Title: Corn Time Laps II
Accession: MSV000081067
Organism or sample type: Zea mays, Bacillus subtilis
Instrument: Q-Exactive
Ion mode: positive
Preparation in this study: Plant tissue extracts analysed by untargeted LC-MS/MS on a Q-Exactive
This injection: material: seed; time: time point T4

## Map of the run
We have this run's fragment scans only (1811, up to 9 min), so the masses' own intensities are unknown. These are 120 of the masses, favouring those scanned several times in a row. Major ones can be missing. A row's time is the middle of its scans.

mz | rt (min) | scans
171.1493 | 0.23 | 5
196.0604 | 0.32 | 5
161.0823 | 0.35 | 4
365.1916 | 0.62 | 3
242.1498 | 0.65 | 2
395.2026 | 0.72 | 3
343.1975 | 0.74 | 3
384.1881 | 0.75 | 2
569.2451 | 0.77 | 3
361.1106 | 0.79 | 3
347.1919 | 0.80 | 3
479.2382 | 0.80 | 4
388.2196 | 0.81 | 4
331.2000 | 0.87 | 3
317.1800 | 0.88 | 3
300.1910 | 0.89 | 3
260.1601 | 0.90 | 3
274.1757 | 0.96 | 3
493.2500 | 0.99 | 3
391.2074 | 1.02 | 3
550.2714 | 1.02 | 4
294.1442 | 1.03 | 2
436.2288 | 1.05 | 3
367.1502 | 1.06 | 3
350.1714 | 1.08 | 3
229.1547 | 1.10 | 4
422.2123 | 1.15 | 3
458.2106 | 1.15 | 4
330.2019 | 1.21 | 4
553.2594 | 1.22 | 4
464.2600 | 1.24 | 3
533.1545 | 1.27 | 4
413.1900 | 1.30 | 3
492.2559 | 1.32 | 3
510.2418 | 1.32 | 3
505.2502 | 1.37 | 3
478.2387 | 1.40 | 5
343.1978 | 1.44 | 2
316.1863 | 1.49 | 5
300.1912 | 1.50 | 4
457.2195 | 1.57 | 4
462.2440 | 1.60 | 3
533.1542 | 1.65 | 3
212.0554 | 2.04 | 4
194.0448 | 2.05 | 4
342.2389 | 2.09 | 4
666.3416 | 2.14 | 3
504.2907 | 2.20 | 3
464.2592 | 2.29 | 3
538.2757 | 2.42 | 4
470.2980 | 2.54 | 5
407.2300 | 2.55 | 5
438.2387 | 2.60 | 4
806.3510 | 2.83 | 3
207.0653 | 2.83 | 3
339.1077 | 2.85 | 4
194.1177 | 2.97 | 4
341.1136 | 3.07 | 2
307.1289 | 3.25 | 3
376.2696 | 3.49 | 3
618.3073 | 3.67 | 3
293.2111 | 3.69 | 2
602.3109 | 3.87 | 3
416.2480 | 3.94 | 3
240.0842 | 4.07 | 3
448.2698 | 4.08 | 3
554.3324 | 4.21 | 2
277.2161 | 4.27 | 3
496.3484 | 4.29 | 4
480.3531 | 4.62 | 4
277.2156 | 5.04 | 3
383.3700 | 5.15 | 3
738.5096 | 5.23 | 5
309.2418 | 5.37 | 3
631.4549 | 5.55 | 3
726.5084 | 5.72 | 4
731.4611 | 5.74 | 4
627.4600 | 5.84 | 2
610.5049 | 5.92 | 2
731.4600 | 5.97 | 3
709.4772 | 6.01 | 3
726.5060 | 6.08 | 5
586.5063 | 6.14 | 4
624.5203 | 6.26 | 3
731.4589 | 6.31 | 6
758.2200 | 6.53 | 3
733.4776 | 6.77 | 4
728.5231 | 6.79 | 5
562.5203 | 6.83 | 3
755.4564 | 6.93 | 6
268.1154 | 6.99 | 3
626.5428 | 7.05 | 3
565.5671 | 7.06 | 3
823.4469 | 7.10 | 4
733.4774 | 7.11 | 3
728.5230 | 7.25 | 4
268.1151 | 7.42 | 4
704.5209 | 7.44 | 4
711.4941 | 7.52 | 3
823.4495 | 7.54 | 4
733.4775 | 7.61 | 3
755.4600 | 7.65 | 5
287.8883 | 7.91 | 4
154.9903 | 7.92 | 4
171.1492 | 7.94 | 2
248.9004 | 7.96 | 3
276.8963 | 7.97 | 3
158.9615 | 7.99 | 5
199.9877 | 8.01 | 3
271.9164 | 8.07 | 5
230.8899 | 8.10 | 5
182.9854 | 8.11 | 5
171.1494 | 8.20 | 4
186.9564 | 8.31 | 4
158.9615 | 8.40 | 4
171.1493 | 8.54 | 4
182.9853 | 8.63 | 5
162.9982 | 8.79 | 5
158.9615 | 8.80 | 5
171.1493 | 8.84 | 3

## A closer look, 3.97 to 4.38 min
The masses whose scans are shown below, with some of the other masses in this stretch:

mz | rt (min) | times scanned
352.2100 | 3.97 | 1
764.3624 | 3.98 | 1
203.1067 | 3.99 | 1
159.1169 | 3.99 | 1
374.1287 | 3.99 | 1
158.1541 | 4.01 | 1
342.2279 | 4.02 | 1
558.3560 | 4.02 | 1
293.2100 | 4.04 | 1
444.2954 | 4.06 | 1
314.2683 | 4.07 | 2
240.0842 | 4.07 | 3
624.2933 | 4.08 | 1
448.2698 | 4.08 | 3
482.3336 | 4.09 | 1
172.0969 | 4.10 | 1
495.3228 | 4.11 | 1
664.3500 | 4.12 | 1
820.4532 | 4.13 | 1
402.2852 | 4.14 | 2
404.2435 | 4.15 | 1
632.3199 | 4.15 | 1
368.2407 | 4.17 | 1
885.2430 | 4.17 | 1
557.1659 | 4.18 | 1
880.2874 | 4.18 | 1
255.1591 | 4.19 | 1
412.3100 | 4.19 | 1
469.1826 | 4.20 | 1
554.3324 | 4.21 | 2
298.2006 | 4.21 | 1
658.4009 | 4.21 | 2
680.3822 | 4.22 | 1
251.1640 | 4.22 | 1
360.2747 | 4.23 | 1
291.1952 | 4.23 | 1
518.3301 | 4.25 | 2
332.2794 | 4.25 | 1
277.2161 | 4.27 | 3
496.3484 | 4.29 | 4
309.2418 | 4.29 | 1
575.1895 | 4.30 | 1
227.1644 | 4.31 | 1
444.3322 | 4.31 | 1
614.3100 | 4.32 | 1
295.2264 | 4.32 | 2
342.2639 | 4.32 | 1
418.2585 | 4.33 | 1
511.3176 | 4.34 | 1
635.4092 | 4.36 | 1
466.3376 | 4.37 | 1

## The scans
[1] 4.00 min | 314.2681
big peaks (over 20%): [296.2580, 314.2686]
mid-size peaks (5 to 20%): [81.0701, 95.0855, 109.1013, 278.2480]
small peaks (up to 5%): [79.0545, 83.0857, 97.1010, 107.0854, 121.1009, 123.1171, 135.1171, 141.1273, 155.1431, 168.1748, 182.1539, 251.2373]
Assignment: The ion is C18H36NO3+. Confidence 0.99.
Fragment ions: m/z 314.2686 precursor; m/z 296.2580 C18H34NO2+ loss of H2O; m/z 278.2480 C18H32NO+ loss of 2 H2O; m/z 251.2373 C17H31O+ loss of CH5NO2; m/z 141.1273 C9H17O+; m/z 109.1013 C8H13+; m/z 95.0855 C7H11+; m/z 81.0701 C6H9+

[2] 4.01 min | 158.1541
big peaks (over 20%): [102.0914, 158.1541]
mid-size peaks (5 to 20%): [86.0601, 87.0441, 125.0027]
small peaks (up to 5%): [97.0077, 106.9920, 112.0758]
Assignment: C9H20NO+; most likely C9H19NO as [M+H]+. No structure assigned. Confidence 0.89.
Fragment ions: m/z 158.1541 precursor; m/z 102.0914 C5H12NO+ loss of C4H8; m/z 86.0601 C4H8NO+ loss of C5H12

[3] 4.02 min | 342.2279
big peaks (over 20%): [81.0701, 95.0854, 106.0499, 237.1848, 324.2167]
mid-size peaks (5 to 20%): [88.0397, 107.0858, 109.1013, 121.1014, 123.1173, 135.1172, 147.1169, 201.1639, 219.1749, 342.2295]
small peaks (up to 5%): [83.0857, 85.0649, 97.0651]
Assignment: Level 3: related to FA 15:1 amide of serine, with +O -H2 (+13.9793 Da). Likely C18H31NO5, observed as [M+H]+. The formula is firmer than the structure.
Fragment ions: m/z 342.2295 precursor; m/z 324.2167 C18H30NO4+ loss of H2O; m/z 237.1848 C15H25O2+; m/z 219.1749 C15H23O+; m/z 135.1172 C10H15+; m/z 123.1173 C9H15+; m/z 121.1014 C9H13+; m/z 109.1013 C8H13+; m/z 107.0858 C8H11+; m/z 106.0499 C3H8NO3+; m/z 97.0651 C6H9O+; m/z 95.0854 C7H11+; m/z 88.0397 C3H6NO2+; m/z 83.0857 C6H11+; m/z 81.0701 C6H9+

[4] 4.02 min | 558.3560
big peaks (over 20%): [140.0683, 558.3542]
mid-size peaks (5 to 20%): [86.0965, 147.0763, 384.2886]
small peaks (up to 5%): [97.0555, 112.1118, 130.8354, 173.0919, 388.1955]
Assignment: By mass alone: 173.0919 C7H13N2O3+, 147.0763 C5H11N2O3+, 112.1118 C7H14N+, 86.0965 C5H12N+. Often a marker: 86.0965 (leucine or isoleucine immonium); isomers are possible.

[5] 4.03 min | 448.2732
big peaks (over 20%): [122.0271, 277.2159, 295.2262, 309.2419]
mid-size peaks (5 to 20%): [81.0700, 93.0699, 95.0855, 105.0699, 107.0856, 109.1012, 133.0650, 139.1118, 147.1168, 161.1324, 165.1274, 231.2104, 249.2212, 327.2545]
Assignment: Tentative composition C22H42NO6S+. Confidence 0.56.
Fragment ions: m/z 327.2545 C19H35O4+; m/z 309.2419 C19H33O3+; m/z 295.2262 C18H31O3+; m/z 277.2159 C18H29O2+; m/z 249.2212 C17H29O+; m/z 231.2104 C17H27+; m/z 165.1274 C11H17O+; m/z 161.1324 C12H17+; m/z 147.1168 C11H15+; m/z 139.1118 C9H15O+; m/z 133.0650 C9H9O+; m/z 122.0271 C3H8NO2S+; m/z 109.1012 C8H13+; m/z 107.0856 C8H11+; m/z 105.0699 C8H9+; m/z 95.0855 C7H11+; m/z 93.0699 C7H9+; m/z 81.0700 C6H9+

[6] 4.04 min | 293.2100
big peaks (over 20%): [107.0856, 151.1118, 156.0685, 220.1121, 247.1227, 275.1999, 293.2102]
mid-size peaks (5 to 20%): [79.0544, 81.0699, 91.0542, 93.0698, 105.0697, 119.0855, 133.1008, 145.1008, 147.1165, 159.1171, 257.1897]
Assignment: The ion is C18H29O3+. Confidence 0.93.
Fragment ions: m/z 293.2102 precursor; m/z 275.1999 C18H27O2+ loss of H2O; m/z 257.1897 C18H25O+ loss of 2 H2O; m/z 159.1171 C12H15+; m/z 151.1118 C10H15O+; m/z 147.1165 C11H15+; m/z 145.1008 C11H13+; m/z 133.1008 C10H13+; m/z 119.0855 C9H11+; m/z 107.0856 C8H11+; m/z 105.0697 C8H9+; m/z 93.0698 C7H9+; m/z 91.0542 C7H7+; m/z 81.0699 C6H9+; m/z 79.0544 C6H7+

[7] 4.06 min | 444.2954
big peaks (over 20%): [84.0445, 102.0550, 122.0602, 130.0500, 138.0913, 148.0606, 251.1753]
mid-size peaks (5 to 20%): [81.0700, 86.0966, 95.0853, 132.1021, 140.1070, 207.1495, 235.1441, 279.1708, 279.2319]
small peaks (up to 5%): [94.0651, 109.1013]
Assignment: Tentatively 2-(17-carboxyheptadecanoylamino)pentanedioic acid, O=C(O)CCCCCCCCCCCCCCCCC(=O)NC(CCC(=O)O)C(=O)O or a related isomer (C23H41NO7, [M+H]+). Confidence 0.52. Likely class: Carboxylic acids and derivatives.
Candidates for C23H41NO7 [M+H]+, with the chance of each: 2-(17-carboxyheptadecanoylamino)pentanedioic acid, O=C(O)CCCCCCCCCCCCCCCCC(=O)NC(CCC(=O)O)C(=O)O 14%; O=C(O)CCC(NC(=O)CCCCCCCC1OC1CCCCCCCCO)C(=O)O (in silico) 5%; none of these 81%
Fragment ions: m/z 279.2319 C18H31O2+; m/z 148.0606 C5H10NO4+; m/z 140.1070 C8H14NO+; m/z 138.0913 C8H12NO+; m/z 132.1021 C6H14NO2+; m/z 130.0500 C5H8NO3+; m/z 122.0602 C7H8NO+; m/z 102.0550 C4H8NO2+; m/z 95.0853 C7H11+; m/z 86.0966 C5H12N+; m/z 84.0445 C4H6NO+; m/z 81.0700 C6H9+

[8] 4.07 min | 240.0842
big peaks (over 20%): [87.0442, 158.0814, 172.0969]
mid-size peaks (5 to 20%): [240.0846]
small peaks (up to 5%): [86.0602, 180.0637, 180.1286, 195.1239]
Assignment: C9H15NNaO5+; most likely C9H15NO5 as [M+Na]+. No structure assigned. Confidence 0.92. Likely class: Carboxylic acids and derivatives. This ion alone may not settle the call.
Fragment ions: m/z 240.0846 precursor; m/z 172.0969 C8H14NO3+ loss of CHNaO2; m/z 158.0814 C7H12NO3+ loss of C2H3NaO2; m/z 87.0442 C4H7O2+

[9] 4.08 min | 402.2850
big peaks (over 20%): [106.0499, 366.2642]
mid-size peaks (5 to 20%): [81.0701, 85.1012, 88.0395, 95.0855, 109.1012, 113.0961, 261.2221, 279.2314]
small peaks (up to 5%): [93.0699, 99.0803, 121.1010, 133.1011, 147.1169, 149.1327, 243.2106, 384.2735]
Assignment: C21H40NO6+; most likely C21H39NO6 as [M+H]+. No structure assigned. Confidence 1.00.
Fragment ions: m/z 384.2735 C21H38NO5+ loss of H2O; m/z 366.2642 C21H36NO4+ loss of 2 H2O; m/z 279.2314 C18H31O2+; m/z 261.2221 C18H29O+; m/z 147.1169 C11H15+; m/z 113.0961 C7H13O+; m/z 109.1012 C8H13+; m/z 106.0499 C3H8NO3+; m/z 99.0803 C6H11O+; m/z 95.0855 C7H11+; m/z 88.0395 C3H6NO2+; m/z 85.1012 C6H13+; m/z 81.0701 C6H9+

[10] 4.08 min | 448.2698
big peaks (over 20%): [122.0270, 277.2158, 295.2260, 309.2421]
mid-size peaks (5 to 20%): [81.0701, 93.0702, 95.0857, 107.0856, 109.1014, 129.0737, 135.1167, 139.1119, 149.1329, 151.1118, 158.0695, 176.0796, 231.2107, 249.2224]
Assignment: Tentative composition C22H42NO6S+. Confidence 0.56.
Fragment ions: m/z 309.2421 C19H33O3+; m/z 295.2260 C18H31O3+; m/z 277.2158 C18H29O2+; m/z 249.2224 C17H29O+; m/z 231.2107 C17H27+; m/z 151.1118 C10H15O+; m/z 149.1329 C11H17+; m/z 139.1119 C9H15O+; m/z 135.1167 C10H15+; m/z 129.0737 C7H13S+; m/z 122.0270 C3H8NO2S+; m/z 109.1014 C8H13+; m/z 107.0856 C8H11+; m/z 95.0857 C7H11+; m/z 93.0702 C7H9+; m/z 81.0701 C6H9+

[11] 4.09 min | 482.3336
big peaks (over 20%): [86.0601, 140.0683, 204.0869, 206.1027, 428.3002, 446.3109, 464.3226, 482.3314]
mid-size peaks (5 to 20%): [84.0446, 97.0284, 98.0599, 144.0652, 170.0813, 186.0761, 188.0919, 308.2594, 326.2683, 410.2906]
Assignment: Precursor loses H2O to 464.3226, 2 H2O to 446.3109, 3 H2O to 428.3002. By mass alone: 144.0652 C6H10NO3+, 86.0601 C4H8NO+, 84.0446 C4H6NO+. Often a marker: 84.0446 (glutamate or glutamine fragment); isomers are possible.

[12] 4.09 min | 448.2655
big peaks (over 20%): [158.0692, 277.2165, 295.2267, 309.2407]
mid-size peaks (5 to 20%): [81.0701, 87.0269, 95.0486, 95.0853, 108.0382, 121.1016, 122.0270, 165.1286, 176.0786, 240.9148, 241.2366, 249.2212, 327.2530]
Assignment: Formula candidates: C20H38N3O8+, score 0.15. By mass alone: 121.1016 C9H13+, 95.0853 C7H11+, 81.0701 C6H9+.

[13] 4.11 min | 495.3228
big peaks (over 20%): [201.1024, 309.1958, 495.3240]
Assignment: Formula candidates: C30H43N2O4+, score 0.43.

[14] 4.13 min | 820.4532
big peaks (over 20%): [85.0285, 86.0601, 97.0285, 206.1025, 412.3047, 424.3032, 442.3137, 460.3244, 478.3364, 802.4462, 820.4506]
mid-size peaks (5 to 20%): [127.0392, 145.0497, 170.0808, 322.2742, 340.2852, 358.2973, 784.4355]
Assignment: Precursor loses H2O to 802.4462. By mass alone: 127.0392 C6H7O3+, 86.0601 C4H8NO+, 85.0285 C4H5O2+.

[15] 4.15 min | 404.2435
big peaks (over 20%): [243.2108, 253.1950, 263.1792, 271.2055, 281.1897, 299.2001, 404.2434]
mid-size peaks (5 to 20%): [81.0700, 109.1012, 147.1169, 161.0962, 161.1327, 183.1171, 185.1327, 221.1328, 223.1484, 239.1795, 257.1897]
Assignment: The ion is C23H34NO5+. Confidence 0.96.
Fragment ions: m/z 404.2434 precursor; m/z 299.2001 C20H27O2+; m/z 281.1897 C20H25O+; m/z 271.2055 C19H27O+; m/z 263.1792 C20H23+; m/z 257.1897 C18H25O+; m/z 253.1950 C19H25+; m/z 243.2108 C18H27+; m/z 239.1795 C18H23+; m/z 223.1484 C17H19+; m/z 221.1328 C17H17+; m/z 185.1327 C14H17+; m/z 183.1171 C14H15+; m/z 161.1327 C12H17+; m/z 161.0962 C11H13O+; m/z 147.1169 C11H15+; m/z 109.1012 C8H13+; m/z 81.0700 C6H9+

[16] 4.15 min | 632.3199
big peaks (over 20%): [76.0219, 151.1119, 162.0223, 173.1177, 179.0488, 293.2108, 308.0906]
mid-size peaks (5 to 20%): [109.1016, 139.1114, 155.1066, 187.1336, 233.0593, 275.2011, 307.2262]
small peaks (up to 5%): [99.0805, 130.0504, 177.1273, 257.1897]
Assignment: The ion is C29H50N3O10S+. Confidence 0.96. Likely class: Carboxylic acids and derivatives.
Fragment ions: m/z 307.2262 C19H31O3+; m/z 293.2108 C18H29O3+; m/z 275.2011 C18H27O2+; m/z 187.1336 C10H19O3+; m/z 177.1273 C12H17O+; m/z 173.1177 C9H17O3+; m/z 162.0223 C5H8NO3S+; m/z 155.1066 C9H15O2+; m/z 151.1119 C10H15O+; m/z 139.1114 C9H15O+; m/z 130.0504 C5H8NO3+; m/z 109.1016 C8H13+; m/z 99.0805 C6H11O+; m/z 76.0219 C2H6NS+

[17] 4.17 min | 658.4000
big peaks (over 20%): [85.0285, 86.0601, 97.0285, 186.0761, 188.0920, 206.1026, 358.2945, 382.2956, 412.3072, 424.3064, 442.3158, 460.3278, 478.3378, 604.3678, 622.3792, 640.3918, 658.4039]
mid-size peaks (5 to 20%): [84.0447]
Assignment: Formula candidates: C34H62NO7P2+, score 0.89. The first would be C34H61NO7P2 as [M+H]+. Under C34H62NO7P2+: fragments: 640.3918 C34H60NO6P2+, 622.3792 C34H58NO5P2+, 604.3678 C34H56NO4P2+, 382.2956 C22H40NO4+, 358.2945 C20H40NO4+, 188.0920 C8H14NO4+, 186.0761 C8H12NO4+, 97.0285 C5H5O2+, 86.0601 C4H8NO+, 85.0285 C4H5O2+, 84.0447 C4H6NO+. Precursor loses H2O to 640.3918, 2 H2O to 622.3792, 3 H2O to 604.3678, C6H12O6 to 478.3378.

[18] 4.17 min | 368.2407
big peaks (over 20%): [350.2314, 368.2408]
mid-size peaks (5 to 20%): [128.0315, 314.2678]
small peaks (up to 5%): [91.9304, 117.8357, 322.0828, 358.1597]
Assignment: Tentative composition C18H35NNaO5+. Confidence 0.84.
Candidates for C18H35NO5 [M+Na]+, with the chance of each: CCCCCCCCCCCCC(O)CC(=O)NC(CO)C(=O)O (in silico) 7%; Broussonetine D, O=C(CCCCO)CCCCCCCCC1NC(CO)C(O)C1O 6%; none of these 87%
Fragment ions: m/z 368.2408 precursor; m/z 350.2314 C18H33NNaO4+ loss of H2O; m/z 128.0315 C3H7NNaO3+

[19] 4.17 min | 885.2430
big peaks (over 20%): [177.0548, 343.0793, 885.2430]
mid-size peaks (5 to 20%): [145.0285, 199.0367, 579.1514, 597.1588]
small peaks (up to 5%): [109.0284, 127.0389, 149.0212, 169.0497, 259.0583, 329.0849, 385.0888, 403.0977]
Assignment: Tentatively COc1cc(C=CC(=O)OCC2OC(COC(C)=O)(OC3OC(COC(C)=O)C(O)C(OC(C)=O)C3OC(C)=O)C(OC(=O)C=Cc3ccc(O)c(OC)c3)C2O)ccc1O or a related isomer (C40H46O21, [M+Na]+). Confidence 0.53. Likely class: Carboxylic acids and derivatives.
Fragment ions: m/z 885.2430 precursor; m/z 385.0888 C18H18NaO8+; m/z 343.0793 C16H16NaO7+; m/z 259.0583 C12H12NaO5+; m/z 199.0367 C10H8NaO3+; m/z 177.0548 C10H9O3+; m/z 169.0497 C8H9O4+; m/z 149.0212 C6H6NaO3+; m/z 145.0285 C9H5O2+; m/z 109.0284 C6H5O2+

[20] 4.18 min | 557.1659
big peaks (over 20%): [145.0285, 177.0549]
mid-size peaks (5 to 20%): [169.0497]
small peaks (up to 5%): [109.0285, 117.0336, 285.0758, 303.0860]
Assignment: The ion is C28H29O12+. Confidence 0.91.
Fragment ions: m/z 177.0549 C10H9O3+; m/z 169.0497 C8H9O4+; m/z 145.0285 C9H5O2+

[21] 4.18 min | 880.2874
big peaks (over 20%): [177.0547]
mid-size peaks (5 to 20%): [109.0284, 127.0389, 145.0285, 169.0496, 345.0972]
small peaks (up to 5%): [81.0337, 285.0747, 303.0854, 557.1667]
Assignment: Appears at about the same time as scan 19, and the two masses fit one molecule, C40H46O21, as [M+Na]+ there and [M+NH4]+ here. Tentatively COc1cc(C=CC(=O)OCC2OC(COC(C)=O)(OC3OC(COC(C)=O)C(O)C(OC(C)=O)C3OC(C)=O)C(OC(=O)C=Cc3ccc(O)c(OC)c3)C2O)ccc1O or a related isomer (C40H46O21, [M+NH4]+). Confidence 0.53.
Fragment ions: m/z 345.0972 C18H17O7+; m/z 303.0854 C16H15O6+; m/z 177.0547 C10H9O3+; m/z 169.0496 C8H9O4+; m/z 145.0285 C9H5O2+; m/z 127.0389 C6H7O3+; m/z 109.0284 C6H5O2+

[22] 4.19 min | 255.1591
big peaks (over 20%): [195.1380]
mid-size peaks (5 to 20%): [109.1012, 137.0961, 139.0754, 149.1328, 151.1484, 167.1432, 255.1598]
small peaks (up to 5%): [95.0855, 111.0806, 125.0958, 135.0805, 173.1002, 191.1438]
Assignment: C14H23O4+; most likely C14H22O4 as [M+H]+. No structure assigned. Confidence 0.91.
Fragment ions: m/z 255.1598 precursor; m/z 195.1380 C12H19O2+ loss of C2H4O2; m/z 167.1432 C11H19O+ loss of C3H4O3; m/z 151.1484 C11H19+; m/z 149.1328 C11H17+; m/z 139.0754 C8H11O2+; m/z 137.0961 C9H13O+; m/z 125.0958 C8H13O+; m/z 109.1012 C8H13+; m/z 95.0855 C7H11+

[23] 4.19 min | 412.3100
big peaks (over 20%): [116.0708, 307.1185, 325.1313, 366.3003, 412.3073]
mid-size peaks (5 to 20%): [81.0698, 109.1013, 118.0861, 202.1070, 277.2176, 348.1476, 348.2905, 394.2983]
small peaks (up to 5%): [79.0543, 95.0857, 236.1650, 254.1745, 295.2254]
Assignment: By mass alone: 118.0861 C5H12NO2+, 116.0708 C5H10NO2+, 109.1013 C8H13+, 95.0857 C7H11+, 81.0698 C6H9+, 79.0543 C6H7+.

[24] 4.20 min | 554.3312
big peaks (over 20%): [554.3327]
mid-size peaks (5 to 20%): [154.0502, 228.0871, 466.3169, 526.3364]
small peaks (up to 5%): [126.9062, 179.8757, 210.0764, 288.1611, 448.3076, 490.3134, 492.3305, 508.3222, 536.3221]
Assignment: Tentative composition C29H48NO9+. Confidence 0.51.
Fragment ions: m/z 554.3327 precursor; m/z 536.3221 C29H46NO8+ loss of H2O; m/z 526.3364 C28H48NO8+ loss of CO; m/z 492.3305 C28H46NO6+ loss of CH2O3; m/z 466.3169 C26H44NO6+ loss of C3H4O3; m/z 448.3076 C26H42NO5+; m/z 288.1611 C17H22NO3+; m/z 228.0871 C10H14NO5+; m/z 210.0764 C10H12NO4+; m/z 154.0502 C7H8NO3+

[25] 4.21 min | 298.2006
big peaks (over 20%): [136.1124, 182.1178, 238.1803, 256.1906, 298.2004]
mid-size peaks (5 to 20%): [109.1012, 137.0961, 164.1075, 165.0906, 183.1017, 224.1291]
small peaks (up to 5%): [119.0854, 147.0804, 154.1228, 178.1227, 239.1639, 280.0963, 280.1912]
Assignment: Tentative composition C16H28NO4+. Confidence 0.81.
Fragment ions: m/z 298.2004 precursor; m/z 280.1912 C16H26NO3+ loss of H2O; m/z 256.1906 C14H26NO3+ loss of C2H2O; m/z 239.1639 C14H23O3+ loss of C2H5NO; m/z 238.1803 C14H24NO2+ loss of C2H4O2; m/z 224.1291 C12H18NO3+ loss of C4H10O; m/z 183.1017 C10H15O3+; m/z 182.1178 C10H16NO2+; m/z 178.1227 C11H16NO+; m/z 165.0906 C10H13O2+; m/z 164.1075 C10H14NO+; m/z 147.0804 C10H11O+; m/z 137.0961 C9H13O+; m/z 136.1124 C9H14N+; m/z 119.0854 C9H11+; m/z 109.1012 C8H13+

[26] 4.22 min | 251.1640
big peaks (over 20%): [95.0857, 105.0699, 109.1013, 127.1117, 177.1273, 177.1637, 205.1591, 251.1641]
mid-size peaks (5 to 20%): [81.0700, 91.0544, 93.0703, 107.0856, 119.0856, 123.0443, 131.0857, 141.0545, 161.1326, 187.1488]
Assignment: The ion is C15H23O3+. Confidence 1.00.
Fragment ions: m/z 251.1641 precursor; m/z 205.1591 C14H21O+ loss of CH2O2; m/z 187.1488 C14H19+ loss of CH2O2 + H2O; m/z 177.1637 C13H21+ loss of C2H2O3; m/z 177.1273 C12H17O+ loss of C3H6O2; m/z 161.1326 C12H17+ loss of C3H6O3; m/z 141.0545 C7H9O3+; m/z 131.0857 C10H11+; m/z 127.1117 C8H15O+; m/z 123.0443 C7H7O2+; m/z 119.0856 C9H11+; m/z 109.1013 C8H13+; m/z 107.0856 C8H11+; m/z 105.0699 C8H9+; m/z 95.0857 C7H11+; m/z 93.0703 C7H9+; m/z 91.0544 C7H7+; m/z 81.0700 C6H9+

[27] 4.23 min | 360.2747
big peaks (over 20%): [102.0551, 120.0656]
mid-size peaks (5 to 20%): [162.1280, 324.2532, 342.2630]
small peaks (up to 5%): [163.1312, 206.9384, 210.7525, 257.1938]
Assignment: C19H38NO5+; most likely C19H37NO5 as [M+H]+. No structure assigned. Confidence 0.98. Likely class: Carboxylic acids and derivatives.
Candidates for C19H37NO5 [M+H]+, with the chance of each: CC(O)C(NC(=O)CCCCCCCCCCCCCCO)C(=O)O (in silico) 9%; CCCCCCCCCCCCC(O)CC(=O)NC(C(=O)O)C(C)O (in silico) 5%; 4-hydroxy-2-(3-hydroxypentadecanoylamino)butanoic acid, CCCCCCCCCCCCC(O)CC(=O)NC(CCO)C(=O)O (in silico) 3%; none of these 83%
Fragment ions: m/z 342.2630 C19H36NO4+ loss of H2O; m/z 324.2532 C19H34NO3+ loss of 2 H2O; m/z 162.1280 C11H16N+; m/z 120.0656 C4H10NO3+; m/z 102.0551 C4H8NO2+

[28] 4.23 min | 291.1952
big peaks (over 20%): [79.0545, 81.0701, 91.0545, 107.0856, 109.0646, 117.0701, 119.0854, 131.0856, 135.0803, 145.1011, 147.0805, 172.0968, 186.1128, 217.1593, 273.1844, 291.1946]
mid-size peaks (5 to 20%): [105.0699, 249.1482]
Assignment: The ion is C18H27O3+. Confidence 1.00.
Fragment ions: m/z 291.1946 precursor; m/z 273.1844 C18H25O2+ loss of H2O; m/z 249.1482 C15H21O3+ loss of C3H6; m/z 217.1593 C15H21O+ loss of C3H6O2; m/z 147.0805 C10H11O+; m/z 145.1011 C11H13+; m/z 135.0803 C9H11O+; m/z 131.0856 C10H11+; m/z 119.0854 C9H11+; m/z 117.0701 C9H9+; m/z 109.0646 C7H9O+; m/z 107.0856 C8H11+; m/z 105.0699 C8H9+; m/z 91.0545 C7H7+; m/z 81.0701 C6H9+; m/z 79.0545 C6H7+

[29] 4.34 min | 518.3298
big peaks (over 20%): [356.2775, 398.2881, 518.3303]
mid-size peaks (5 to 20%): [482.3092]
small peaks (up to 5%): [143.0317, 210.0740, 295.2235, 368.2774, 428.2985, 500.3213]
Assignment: C24H49NNaO9+; most likely C24H49NO9 as [M+Na]+. No structure assigned. This ion alone may not settle the call. Confidence 0.70.
Fragment ions: m/z 518.3303 precursor; m/z 356.2775 C18H39NNaO4+; m/z 143.0317 C4H8NaO4+

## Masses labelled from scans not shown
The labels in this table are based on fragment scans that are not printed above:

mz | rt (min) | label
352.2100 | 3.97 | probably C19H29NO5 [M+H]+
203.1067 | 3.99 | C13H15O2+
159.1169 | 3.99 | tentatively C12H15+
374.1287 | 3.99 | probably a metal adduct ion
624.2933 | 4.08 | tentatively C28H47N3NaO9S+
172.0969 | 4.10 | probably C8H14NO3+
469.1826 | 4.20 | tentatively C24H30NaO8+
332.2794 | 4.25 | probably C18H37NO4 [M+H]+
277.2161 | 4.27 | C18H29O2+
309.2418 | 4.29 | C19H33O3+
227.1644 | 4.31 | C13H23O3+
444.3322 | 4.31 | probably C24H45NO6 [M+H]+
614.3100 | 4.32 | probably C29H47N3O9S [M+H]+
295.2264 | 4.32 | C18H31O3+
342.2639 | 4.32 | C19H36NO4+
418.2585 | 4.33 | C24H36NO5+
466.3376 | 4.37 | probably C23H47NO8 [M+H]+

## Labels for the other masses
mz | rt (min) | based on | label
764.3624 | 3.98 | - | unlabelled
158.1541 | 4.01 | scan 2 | probably C9H19NO [M+H]+
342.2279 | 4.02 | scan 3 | probably C18H31NO5 [M+H]+
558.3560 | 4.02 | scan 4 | unlabelled
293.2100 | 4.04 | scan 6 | C18H29O3+
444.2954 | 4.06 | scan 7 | tentatively 2-(17-carboxyheptadecanoylamino)pentanedioic acid or an isomer, C23H41NO7 [M+H]+
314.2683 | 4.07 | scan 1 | C18H36NO3+
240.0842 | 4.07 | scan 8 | probably C9H15NO5 [M+Na]+
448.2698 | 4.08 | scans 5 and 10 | tentatively C22H42NO6S+
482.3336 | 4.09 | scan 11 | unlabelled
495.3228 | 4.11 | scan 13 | unlabelled
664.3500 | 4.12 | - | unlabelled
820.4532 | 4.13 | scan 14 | unlabelled
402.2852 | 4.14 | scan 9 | probably C21H39NO6 [M+H]+
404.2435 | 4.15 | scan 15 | C23H34NO5+
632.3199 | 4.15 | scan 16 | C29H50N3O10S+
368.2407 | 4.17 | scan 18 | tentatively C18H35NNaO5+
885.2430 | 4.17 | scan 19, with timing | probably [M+Na]+ of the molecule that gives 880.2874 (C40H46O21)
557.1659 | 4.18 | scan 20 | C28H29O12+
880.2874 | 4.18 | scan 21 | tentatively COc1cc(C=CC(=O)OCC2OC(COC(C)=O)(OC3OC(COC(C)=O)C(O)C(OC(C)=O)C3OC(C)=O)C(OC(=O)C=Cc3ccc(O)c(OC)c3)C2O)ccc1O or an isomer, C40H46O21 [M+NH4]+
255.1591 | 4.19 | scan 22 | probably C14H22O4 [M+H]+
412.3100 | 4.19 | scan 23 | unlabelled
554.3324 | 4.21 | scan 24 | tentatively C29H48NO9+
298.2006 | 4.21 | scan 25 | tentatively C16H28NO4+
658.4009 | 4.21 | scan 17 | unlabelled
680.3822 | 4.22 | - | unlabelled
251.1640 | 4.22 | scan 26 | C15H23O3+
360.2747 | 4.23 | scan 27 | probably C19H37NO5 [M+H]+
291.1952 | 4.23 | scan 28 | C18H27O3+
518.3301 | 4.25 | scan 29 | probably C24H49NO9 [M+Na]+
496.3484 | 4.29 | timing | probably [M+H]+ of the molecule that gives 518.3301 (C24H49NO9)
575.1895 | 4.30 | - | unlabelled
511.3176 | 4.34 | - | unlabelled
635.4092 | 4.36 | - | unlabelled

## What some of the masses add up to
- At 4.18 min, 2 masses probably come from one molecule, tentatively COc1cc(C=CC(=O)OCC2OC(COC(C)=O)(OC3OC(COC(C)=O)C(O)C(OC(C)=O)C3OC(C)=O)C(OC(=O)C=Cc3ccc(O)c(OC)c3)C2O)ccc1O or an isomer (C40H46O21): 880.2874 [M+NH4]+ and 885.2430 [M+Na]+.
- At 4.25 min, 2 masses probably come from one molecule, C24H49NO9: 518.3301 [M+Na]+ and 496.3484 [M+H]+.